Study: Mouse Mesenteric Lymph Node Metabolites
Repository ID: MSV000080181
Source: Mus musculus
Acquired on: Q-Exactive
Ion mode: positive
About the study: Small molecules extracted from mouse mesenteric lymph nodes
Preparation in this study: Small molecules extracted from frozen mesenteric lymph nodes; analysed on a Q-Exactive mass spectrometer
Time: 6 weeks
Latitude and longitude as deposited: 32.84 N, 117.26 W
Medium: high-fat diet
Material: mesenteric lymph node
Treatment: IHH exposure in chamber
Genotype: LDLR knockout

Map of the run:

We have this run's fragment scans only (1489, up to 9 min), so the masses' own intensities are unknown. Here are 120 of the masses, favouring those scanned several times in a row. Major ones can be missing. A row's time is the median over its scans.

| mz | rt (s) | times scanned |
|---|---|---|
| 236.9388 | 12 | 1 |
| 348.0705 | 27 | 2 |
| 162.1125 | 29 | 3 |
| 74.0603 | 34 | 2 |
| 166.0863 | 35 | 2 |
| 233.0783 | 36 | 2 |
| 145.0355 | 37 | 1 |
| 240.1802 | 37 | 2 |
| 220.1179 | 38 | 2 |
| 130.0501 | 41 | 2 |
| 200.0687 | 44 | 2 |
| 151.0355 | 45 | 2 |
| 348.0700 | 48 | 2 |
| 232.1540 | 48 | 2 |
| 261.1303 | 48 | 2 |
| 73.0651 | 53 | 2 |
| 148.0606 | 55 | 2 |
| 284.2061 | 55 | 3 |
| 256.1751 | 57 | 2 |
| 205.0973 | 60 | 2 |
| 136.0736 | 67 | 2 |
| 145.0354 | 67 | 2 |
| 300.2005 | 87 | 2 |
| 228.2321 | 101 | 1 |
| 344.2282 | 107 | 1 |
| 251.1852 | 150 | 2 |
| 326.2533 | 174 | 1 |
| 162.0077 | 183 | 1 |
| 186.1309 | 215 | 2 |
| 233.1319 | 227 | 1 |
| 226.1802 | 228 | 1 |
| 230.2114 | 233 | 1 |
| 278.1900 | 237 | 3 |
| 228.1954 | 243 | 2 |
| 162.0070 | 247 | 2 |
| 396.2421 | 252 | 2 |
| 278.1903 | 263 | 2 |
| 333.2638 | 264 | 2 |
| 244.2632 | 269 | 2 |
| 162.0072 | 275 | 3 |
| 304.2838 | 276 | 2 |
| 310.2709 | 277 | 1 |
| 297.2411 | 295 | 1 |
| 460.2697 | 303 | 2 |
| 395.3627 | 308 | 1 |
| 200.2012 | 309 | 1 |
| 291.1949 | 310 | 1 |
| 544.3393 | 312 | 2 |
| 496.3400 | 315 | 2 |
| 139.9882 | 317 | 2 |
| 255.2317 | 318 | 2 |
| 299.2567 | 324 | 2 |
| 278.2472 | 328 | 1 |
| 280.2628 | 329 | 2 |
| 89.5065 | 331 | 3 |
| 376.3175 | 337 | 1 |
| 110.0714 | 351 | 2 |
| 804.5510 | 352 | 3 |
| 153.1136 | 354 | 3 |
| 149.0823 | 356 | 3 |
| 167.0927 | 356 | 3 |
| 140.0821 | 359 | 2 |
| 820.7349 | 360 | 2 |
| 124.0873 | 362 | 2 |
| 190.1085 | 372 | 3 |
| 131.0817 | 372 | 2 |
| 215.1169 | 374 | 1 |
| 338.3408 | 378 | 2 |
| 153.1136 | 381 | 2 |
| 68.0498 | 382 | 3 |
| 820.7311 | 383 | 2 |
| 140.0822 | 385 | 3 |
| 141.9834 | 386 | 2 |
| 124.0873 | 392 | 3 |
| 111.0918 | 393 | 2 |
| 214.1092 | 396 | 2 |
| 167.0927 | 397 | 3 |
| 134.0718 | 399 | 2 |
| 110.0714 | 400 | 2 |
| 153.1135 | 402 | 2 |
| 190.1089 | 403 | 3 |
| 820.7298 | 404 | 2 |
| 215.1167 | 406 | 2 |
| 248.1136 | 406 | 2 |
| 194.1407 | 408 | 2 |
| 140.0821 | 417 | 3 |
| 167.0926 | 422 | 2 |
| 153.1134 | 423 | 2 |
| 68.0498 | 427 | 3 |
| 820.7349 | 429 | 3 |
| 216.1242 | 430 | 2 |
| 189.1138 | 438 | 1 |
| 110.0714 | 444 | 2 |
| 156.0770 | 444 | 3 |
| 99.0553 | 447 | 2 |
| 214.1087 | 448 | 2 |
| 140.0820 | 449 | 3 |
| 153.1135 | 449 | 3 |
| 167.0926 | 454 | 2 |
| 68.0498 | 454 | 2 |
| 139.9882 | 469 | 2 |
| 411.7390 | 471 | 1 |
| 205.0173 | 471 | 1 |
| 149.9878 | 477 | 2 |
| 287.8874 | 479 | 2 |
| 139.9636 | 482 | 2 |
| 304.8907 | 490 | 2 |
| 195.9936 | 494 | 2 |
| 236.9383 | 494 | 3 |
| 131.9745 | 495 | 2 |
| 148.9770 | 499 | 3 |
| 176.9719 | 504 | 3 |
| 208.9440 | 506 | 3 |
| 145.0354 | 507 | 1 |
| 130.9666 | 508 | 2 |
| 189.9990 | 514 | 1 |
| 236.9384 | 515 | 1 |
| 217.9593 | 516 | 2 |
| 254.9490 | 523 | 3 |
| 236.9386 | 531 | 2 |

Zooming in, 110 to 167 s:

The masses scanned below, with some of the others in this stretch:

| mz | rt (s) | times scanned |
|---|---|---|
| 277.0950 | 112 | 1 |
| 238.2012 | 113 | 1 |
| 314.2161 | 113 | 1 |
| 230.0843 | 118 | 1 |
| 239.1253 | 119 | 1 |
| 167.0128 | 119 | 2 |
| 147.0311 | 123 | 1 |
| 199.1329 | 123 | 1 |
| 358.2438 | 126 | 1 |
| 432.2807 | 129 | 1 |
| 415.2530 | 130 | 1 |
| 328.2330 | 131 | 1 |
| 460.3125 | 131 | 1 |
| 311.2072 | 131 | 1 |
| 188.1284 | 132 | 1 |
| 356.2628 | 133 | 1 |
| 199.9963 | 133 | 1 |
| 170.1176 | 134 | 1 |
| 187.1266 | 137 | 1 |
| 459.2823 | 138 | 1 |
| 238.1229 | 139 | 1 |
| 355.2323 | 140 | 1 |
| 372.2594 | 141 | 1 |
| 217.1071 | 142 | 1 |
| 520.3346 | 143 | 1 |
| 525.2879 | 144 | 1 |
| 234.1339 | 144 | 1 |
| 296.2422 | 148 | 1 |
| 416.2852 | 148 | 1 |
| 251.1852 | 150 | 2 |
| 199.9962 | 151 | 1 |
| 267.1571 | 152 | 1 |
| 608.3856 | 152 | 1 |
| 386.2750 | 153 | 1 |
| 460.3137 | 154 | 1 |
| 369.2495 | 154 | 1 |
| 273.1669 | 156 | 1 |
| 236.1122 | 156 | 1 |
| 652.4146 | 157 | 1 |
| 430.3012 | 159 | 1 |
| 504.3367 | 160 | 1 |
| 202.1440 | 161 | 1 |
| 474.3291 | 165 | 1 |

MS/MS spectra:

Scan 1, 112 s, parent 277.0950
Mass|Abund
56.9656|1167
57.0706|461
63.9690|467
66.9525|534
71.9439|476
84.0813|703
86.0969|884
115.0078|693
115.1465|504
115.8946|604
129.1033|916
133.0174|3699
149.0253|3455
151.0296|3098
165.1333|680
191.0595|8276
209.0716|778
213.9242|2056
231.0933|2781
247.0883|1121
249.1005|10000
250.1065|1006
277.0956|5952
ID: Probably not a sample metabolite as such: calcium adduct ion, CaC10H21O6+. Estimated probability 0.94.

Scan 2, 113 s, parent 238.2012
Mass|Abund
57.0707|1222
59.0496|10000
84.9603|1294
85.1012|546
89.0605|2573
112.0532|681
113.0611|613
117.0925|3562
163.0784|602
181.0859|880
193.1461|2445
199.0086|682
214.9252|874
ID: C11H28NO4+; most likely C11H24O4 as [M+NH4]+. No structure assigned. Estimated probability 0.74. Likely class: Organooxygen compounds. A better scan would help confirm this.
Peak assignments:
- 57.0707: C4H9+
- 59.0496: C3H7O+
- 85.1012: C6H13+
- 89.0605: C4H9O2+

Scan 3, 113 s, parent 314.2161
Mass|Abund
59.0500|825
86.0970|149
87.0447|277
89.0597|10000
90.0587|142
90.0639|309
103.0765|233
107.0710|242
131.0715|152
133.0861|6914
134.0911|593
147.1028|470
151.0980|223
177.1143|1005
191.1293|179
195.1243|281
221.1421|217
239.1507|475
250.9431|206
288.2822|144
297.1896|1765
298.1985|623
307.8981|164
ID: C13H32NO7+; most likely C13H28O7 as [M+NH4]+. No structure assigned. Estimated probability 1.00. Likely class: Organooxygen compounds.
Peak assignments:
- 59.0500: C3H7O+
- 89.0597: C4H9O2+
- 133.0861: C6H13O3+
- 297.1896: C13H29O7+ (NH3 lost)

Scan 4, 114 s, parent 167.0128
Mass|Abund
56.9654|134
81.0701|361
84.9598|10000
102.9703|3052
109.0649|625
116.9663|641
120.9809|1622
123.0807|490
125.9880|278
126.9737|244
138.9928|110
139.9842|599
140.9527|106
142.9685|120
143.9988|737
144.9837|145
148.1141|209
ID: Likely inorganic or metal-containing ion. Estimated probability 0.80.

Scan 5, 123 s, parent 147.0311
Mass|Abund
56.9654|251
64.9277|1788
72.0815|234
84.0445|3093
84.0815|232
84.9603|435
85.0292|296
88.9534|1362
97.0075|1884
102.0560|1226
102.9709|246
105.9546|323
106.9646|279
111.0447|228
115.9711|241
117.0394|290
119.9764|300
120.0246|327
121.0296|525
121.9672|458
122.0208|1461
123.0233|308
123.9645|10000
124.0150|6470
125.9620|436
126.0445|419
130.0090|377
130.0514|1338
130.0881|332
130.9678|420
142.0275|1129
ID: Low-mass fragments fit 84.0445 C4H6NO+.

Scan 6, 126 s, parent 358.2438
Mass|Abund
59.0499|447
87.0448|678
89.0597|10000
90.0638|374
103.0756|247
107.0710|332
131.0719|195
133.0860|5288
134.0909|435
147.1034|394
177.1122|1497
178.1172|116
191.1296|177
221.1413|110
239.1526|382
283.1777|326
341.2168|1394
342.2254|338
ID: C15H36NO8+; most likely C15H32O8 as [M+NH4]+. No structure assigned. Estimated probability 1.00.
Peak assignments:
- 59.0499: C3H7O+
- 87.0448: C4H7O2+
- 89.0597: C4H9O2+
- 133.0860: C6H13O3+
- 177.1122: C8H17O4+
- 341.2168: C15H33O8+ (NH3 lost)

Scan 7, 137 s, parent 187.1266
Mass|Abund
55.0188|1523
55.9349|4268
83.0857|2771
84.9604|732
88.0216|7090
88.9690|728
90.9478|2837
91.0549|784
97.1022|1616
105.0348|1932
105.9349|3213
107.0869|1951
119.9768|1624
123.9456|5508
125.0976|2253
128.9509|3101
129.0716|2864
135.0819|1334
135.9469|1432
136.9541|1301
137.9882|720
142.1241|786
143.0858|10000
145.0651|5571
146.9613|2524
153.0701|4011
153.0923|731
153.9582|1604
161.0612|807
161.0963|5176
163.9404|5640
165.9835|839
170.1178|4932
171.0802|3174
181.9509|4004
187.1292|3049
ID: Tentative composition C9H19N2S+. The call may need more than this one scan. Much of the strong signal is not assigned to this ion.

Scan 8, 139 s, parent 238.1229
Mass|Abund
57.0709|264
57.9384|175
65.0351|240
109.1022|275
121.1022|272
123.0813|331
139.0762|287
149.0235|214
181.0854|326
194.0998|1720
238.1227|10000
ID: Low-mass fragments fit 123.0813 C8H11O+, 121.1022 C9H13+, 109.1022 C8H13+, 57.0709 C4H9+.

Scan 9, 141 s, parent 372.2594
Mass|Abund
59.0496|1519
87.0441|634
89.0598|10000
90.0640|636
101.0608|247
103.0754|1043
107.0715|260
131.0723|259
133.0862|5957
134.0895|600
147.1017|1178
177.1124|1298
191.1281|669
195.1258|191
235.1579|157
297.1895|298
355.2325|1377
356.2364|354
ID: C16H38NO8+; most likely C16H34O8 as [M+NH4]+. No structure assigned. Estimated probability 1.00.
Possible structures for C16H34O8 [M+NH4]+ (probability):
- COCCOCCOCCOCCOCCOCCOCCOC (8%)
- CC(O)COC(C)COCCOCCOCCOCCOCCO (in silico) (6%)
- OCCCOCCOCCOCCOCCOCCOCCCO (4%)
- none of these (82%)
Peak assignments:
- 59.0496: C3H7O+
- 87.0441: C4H7O2+
- 89.0598: C4H9O2+
- 103.0754: C5H11O2+
- 133.0862: C6H13O3+
- 147.1017: C7H15O3+
- 177.1124: C8H17O4+
- 191.1281: C9H19O4+
- 355.2325: C16H35O8+ (NH3 lost)

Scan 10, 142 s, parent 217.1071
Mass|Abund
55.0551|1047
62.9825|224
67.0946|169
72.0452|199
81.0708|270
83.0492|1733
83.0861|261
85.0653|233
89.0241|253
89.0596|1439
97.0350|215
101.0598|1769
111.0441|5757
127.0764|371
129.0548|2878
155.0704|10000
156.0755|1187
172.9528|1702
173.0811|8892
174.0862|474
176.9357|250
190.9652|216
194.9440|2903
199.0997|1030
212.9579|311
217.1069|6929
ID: Ion formula C10H17O5+; adduct and structure open. Estimated probability 0.99.
Peak assignments:
- 55.0551: C4H7+ (C6H10O5 lost)
- 83.0492: C5H7O+ (C5H10O4 lost)
- 89.0596: C4H9O2+ (C6H8O3 lost)
- 101.0598: C5H9O2+ (C5H8O3 lost)
- 111.0441: C6H7O2+ (C4H10O3 lost)
- 129.0548: C6H9O3+ (C4H8O2 lost)
- 155.0704: C8H11O3+ (C2H6O2 lost)
- 173.0811: C8H13O4+ (C2H4O lost)
- 217.1069: precursor

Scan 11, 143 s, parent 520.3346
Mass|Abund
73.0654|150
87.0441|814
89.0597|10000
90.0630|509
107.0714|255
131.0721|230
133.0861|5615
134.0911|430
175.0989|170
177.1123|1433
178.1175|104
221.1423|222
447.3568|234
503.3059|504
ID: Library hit: undecaethylene glycol; C22H46O12; [M+NH4]+; OCCOCCOCCOCCOCCOCCOCCOCCOCCOCCOCCO.
Peak assignments:
- 73.0654: C4H9O+
- 87.0441: C4H7O2+
- 89.0597: C4H9O2+ from *CCOCCO
- 133.0861: C6H13O3+ from *CCOCCOCCO
- 177.1123: C8H17O4+ from *CCOCCOCCOCCO
- 503.3059: C22H47O12+ (NH3 lost)

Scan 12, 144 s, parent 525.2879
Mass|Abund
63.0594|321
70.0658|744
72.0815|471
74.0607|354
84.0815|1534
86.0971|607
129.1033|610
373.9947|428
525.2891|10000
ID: Comes out with scan 11, and the two masses fit one molecule, C22H46O12, as [M+NH4]+ there and [M+Na]+ here. From this scan alone: Low-mass fragments fit 129.1033 C6H13N2O+, 86.0971 C5H12N+, 84.0815 C5H10N+, 74.0607 C3H8NO+, 72.0815 C4H10N+, 70.0658 C4H8N+.

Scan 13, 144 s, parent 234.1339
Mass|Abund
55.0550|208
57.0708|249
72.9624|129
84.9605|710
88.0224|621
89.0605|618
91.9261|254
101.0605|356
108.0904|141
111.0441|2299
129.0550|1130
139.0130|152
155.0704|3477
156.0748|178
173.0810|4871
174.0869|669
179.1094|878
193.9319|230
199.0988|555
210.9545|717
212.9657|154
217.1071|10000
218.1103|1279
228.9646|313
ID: Ion formula C10H20NO5+; adduct and structure open. Estimated probability 1.00.
Peak assignments:
- 89.0605: C4H9O2+ (C6H11NO3 lost)
- 111.0441: C6H7O2+
- 129.0550: C6H9O3+ (C4H11NO2 lost)
- 155.0704: C8H11O3+
- 173.0810: C8H13O4+ (C2H7NO lost)
- 217.1071: C10H17O5+ (NH3 lost)

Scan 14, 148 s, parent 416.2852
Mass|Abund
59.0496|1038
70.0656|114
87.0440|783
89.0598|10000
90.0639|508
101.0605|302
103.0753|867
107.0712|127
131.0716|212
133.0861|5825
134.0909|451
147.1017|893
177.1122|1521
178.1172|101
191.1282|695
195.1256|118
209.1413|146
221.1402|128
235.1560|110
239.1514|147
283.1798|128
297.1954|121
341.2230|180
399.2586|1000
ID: C18H42NO9+; most likely C18H38O9 as [M+NH4]+. No structure assigned. Estimated probability 0.99.
Possible structures for C18H38O9 [M+NH4]+ (probability):
- CC(O)COC(C)COCCOCCOCCOCCOCCOCCO (in silico) (13%)
- COCCOCCOCCOCCOCCOCCOCCOCCCO (5%)
- COCCOCCOCCOCCOCCOCCOCCOCCOC (5%)
- CC(CO)OCC(C)OCCOCCOCCOCCOCCOCCO (in silico) (3%)
- none of these (74%)
Peak assignments:
- 59.0496: C3H7O+
- 87.0440: C4H7O2+
- 89.0598: C4H9O2+
- 103.0753: C5H11O2+
- 133.0861: C6H13O3+
- 147.1017: C7H15O3+
- 177.1122: C8H17O4+
- 191.1282: C9H19O4+
- 399.2586: C18H39O9+ (NH3 lost)

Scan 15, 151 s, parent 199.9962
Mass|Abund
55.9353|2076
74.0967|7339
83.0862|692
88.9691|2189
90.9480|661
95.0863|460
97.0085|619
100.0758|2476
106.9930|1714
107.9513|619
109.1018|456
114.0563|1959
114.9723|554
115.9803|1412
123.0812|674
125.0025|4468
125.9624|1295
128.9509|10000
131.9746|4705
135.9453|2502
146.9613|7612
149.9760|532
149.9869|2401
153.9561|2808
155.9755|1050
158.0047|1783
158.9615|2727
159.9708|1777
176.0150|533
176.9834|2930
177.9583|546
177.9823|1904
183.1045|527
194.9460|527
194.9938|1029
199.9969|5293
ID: Likely inorganic or metal-containing ion. Estimated probability 0.80.

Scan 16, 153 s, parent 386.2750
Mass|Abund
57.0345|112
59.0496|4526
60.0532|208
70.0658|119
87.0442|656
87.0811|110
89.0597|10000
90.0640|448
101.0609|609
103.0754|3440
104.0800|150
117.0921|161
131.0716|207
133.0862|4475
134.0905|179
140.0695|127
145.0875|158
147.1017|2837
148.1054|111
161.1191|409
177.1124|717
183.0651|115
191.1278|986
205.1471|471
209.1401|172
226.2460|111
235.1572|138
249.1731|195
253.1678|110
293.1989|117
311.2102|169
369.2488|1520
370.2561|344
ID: C17H40NO8+; most likely C17H36O8 as [M+NH4]+. No structure assigned. Estimated probability 0.99.
Peak assignments:
- 59.0496: C3H7O+
- 87.0442: C4H7O2+
- 89.0597: C4H9O2+
- 101.0609: C5H9O2+
- 103.0754: C5H11O2+
- 133.0862: C6H13O3+
- 147.1017: C7H15O3+
- 177.1124: C8H17O4+
- 191.1278: C9H19O4+
- 369.2488: C17H37O8+ (NH3 lost)

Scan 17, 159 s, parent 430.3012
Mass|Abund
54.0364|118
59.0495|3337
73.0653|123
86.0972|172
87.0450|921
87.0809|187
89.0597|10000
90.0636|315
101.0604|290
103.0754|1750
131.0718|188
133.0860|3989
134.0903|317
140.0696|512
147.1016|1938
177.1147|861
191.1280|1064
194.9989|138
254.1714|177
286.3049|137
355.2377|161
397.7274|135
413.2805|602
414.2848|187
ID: C19H44NO9+; most likely C19H40O9 as [M+NH4]+. No structure assigned. Estimated probability 0.95.
Peak assignments:
- 59.0495: C3H7O+
- 87.0450: C4H7O2+
- 89.0597: C4H9O2+
- 103.0754: C5H11O2+
- 133.0860: C6H13O3+
- 147.1016: C7H15O3+
- 191.1280: C9H19O4+

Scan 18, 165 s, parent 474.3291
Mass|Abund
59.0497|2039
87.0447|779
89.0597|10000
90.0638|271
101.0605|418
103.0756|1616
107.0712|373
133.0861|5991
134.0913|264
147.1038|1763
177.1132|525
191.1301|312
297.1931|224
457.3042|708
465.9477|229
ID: C21H48NO10+; most likely C21H44O10 as [M+NH4]+. No structure assigned. Estimated probability 0.99.
Possible structures for C21H44O10 [M+NH4]+ (probability):
- CCOCCOCCOCCOCCOCCOCCOCCOCCOCCOC (12%)
- none of these (88%)
Peak assignments:
- 59.0497: C3H7O+
- 87.0447: C4H7O2+
- 89.0597: C4H9O2+
- 101.0605: C5H9O2+
- 103.0756: C5H11O2+
- 133.0861: C6H13O3+
- 177.1132: C8H17O4+

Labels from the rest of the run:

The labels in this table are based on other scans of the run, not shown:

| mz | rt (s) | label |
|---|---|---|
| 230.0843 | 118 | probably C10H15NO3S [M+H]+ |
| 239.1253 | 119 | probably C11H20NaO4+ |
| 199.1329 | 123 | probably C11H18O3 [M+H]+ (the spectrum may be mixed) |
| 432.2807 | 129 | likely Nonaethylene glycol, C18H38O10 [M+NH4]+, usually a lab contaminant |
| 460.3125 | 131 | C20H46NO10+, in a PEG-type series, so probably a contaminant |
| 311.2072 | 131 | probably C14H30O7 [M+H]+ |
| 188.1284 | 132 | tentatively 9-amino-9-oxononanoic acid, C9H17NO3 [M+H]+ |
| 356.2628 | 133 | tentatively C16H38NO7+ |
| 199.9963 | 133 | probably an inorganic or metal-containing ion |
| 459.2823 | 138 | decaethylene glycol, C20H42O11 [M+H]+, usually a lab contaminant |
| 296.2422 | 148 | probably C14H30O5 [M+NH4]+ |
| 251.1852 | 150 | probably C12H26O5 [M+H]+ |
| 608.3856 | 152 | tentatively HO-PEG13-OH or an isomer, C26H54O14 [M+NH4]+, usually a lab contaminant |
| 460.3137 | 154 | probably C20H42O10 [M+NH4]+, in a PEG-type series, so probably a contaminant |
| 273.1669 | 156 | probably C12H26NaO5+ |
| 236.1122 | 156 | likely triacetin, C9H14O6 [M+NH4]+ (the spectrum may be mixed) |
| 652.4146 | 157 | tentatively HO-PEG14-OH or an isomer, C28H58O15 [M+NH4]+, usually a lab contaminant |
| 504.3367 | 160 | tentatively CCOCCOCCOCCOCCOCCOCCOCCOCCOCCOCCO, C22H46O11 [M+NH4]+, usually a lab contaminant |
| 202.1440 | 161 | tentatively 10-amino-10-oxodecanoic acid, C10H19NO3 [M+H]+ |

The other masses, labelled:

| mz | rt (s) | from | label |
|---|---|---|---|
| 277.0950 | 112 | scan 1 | probably a calcium adduct ion |
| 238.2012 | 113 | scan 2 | probably C11H24O4 [M+NH4]+ |
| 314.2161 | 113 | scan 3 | probably C13H28O7 [M+NH4]+ |
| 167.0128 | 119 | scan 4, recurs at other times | probably an inorganic or metal-containing ion (perhaps background, or a peak's tail) |
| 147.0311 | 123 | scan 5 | unknown |
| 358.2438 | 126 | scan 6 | probably C15H32O8 [M+NH4]+ |
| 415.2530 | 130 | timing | probably [M+H]+ of the molecule that gives 432.2807 (likely Nonaethylene glycol), usually a lab contaminant |
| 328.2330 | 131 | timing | probably [M+NH4]+ of the molecule that gives 311.2072 (C14H30O7) |
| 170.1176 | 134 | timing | probably [M+H-H2O]+ of the molecule that gives 188.1284 (tentatively 9-amino-9-oxononanoic acid) |
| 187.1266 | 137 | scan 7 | tentatively C9H19N2S+ (the spectrum may be mixed) |
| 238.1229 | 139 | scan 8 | unknown |
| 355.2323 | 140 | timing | probably [M+H]+ of the molecule that gives 372.2594 (C16H34O8), in a PEG-type series, so probably a contaminant |
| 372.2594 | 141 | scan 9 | probably C16H34O8 [M+NH4]+, in a PEG-type series, so probably a contaminant |
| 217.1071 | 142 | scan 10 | C10H17O5+ |
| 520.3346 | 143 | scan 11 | putatively undecaethylene glycol, C22H46O12 [M+NH4]+, usually a lab contaminant |
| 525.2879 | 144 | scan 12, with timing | probably [M+Na]+ of the molecule that gives 520.3346 (putatively undecaethylene glycol), usually a lab contaminant |
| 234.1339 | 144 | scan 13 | C10H20NO5+ |
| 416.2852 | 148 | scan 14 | probably C18H38O9 [M+NH4]+, in a PEG-type series, so probably a contaminant |
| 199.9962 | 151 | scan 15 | probably an inorganic or metal-containing ion |
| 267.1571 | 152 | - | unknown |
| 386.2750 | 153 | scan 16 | probably C17H36O8 [M+NH4]+ |
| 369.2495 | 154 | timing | probably [M+H]+ of the molecule that gives 386.2750 (C17H36O8) |
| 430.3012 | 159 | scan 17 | probably C19H40O9 [M+NH4]+ |
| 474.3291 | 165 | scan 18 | probably C21H44O10 [M+NH4]+ |

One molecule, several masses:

- At 129 s, 2 masses probably come from one molecule, likely Nonaethylene glycol (C18H38O10), usually a lab contaminant: 432.2807 [M+NH4]+ and 415.2530 [M+H]+.
- At 131 s, 2 masses probably come from one molecule, C14H30O7: 311.2072 [M+H]+ and 328.2330 [M+NH4]+.
- At 132 s, 2 masses probably come from one molecule, tentatively 9-amino-9-oxononanoic acid (C9H17NO3): 188.1284 [M+H]+ and 170.1176 [M+H-H2O]+.
- At 141 s, 2 masses probably come from one molecule, C16H34O8, in a PEG-type series, so probably a contaminant: 372.2594 [M+NH4]+ and 355.2323 [M+H]+.
- At 143 s, 2 masses probably come from one molecule, putatively undecaethylene glycol (C22H46O12), usually a lab contaminant: 520.3346 [M+NH4]+ and 525.2879 [M+Na]+.
- At 153 s, 2 masses probably come from one molecule, C17H36O8: 386.2750 [M+NH4]+ and 369.2495 [M+H]+.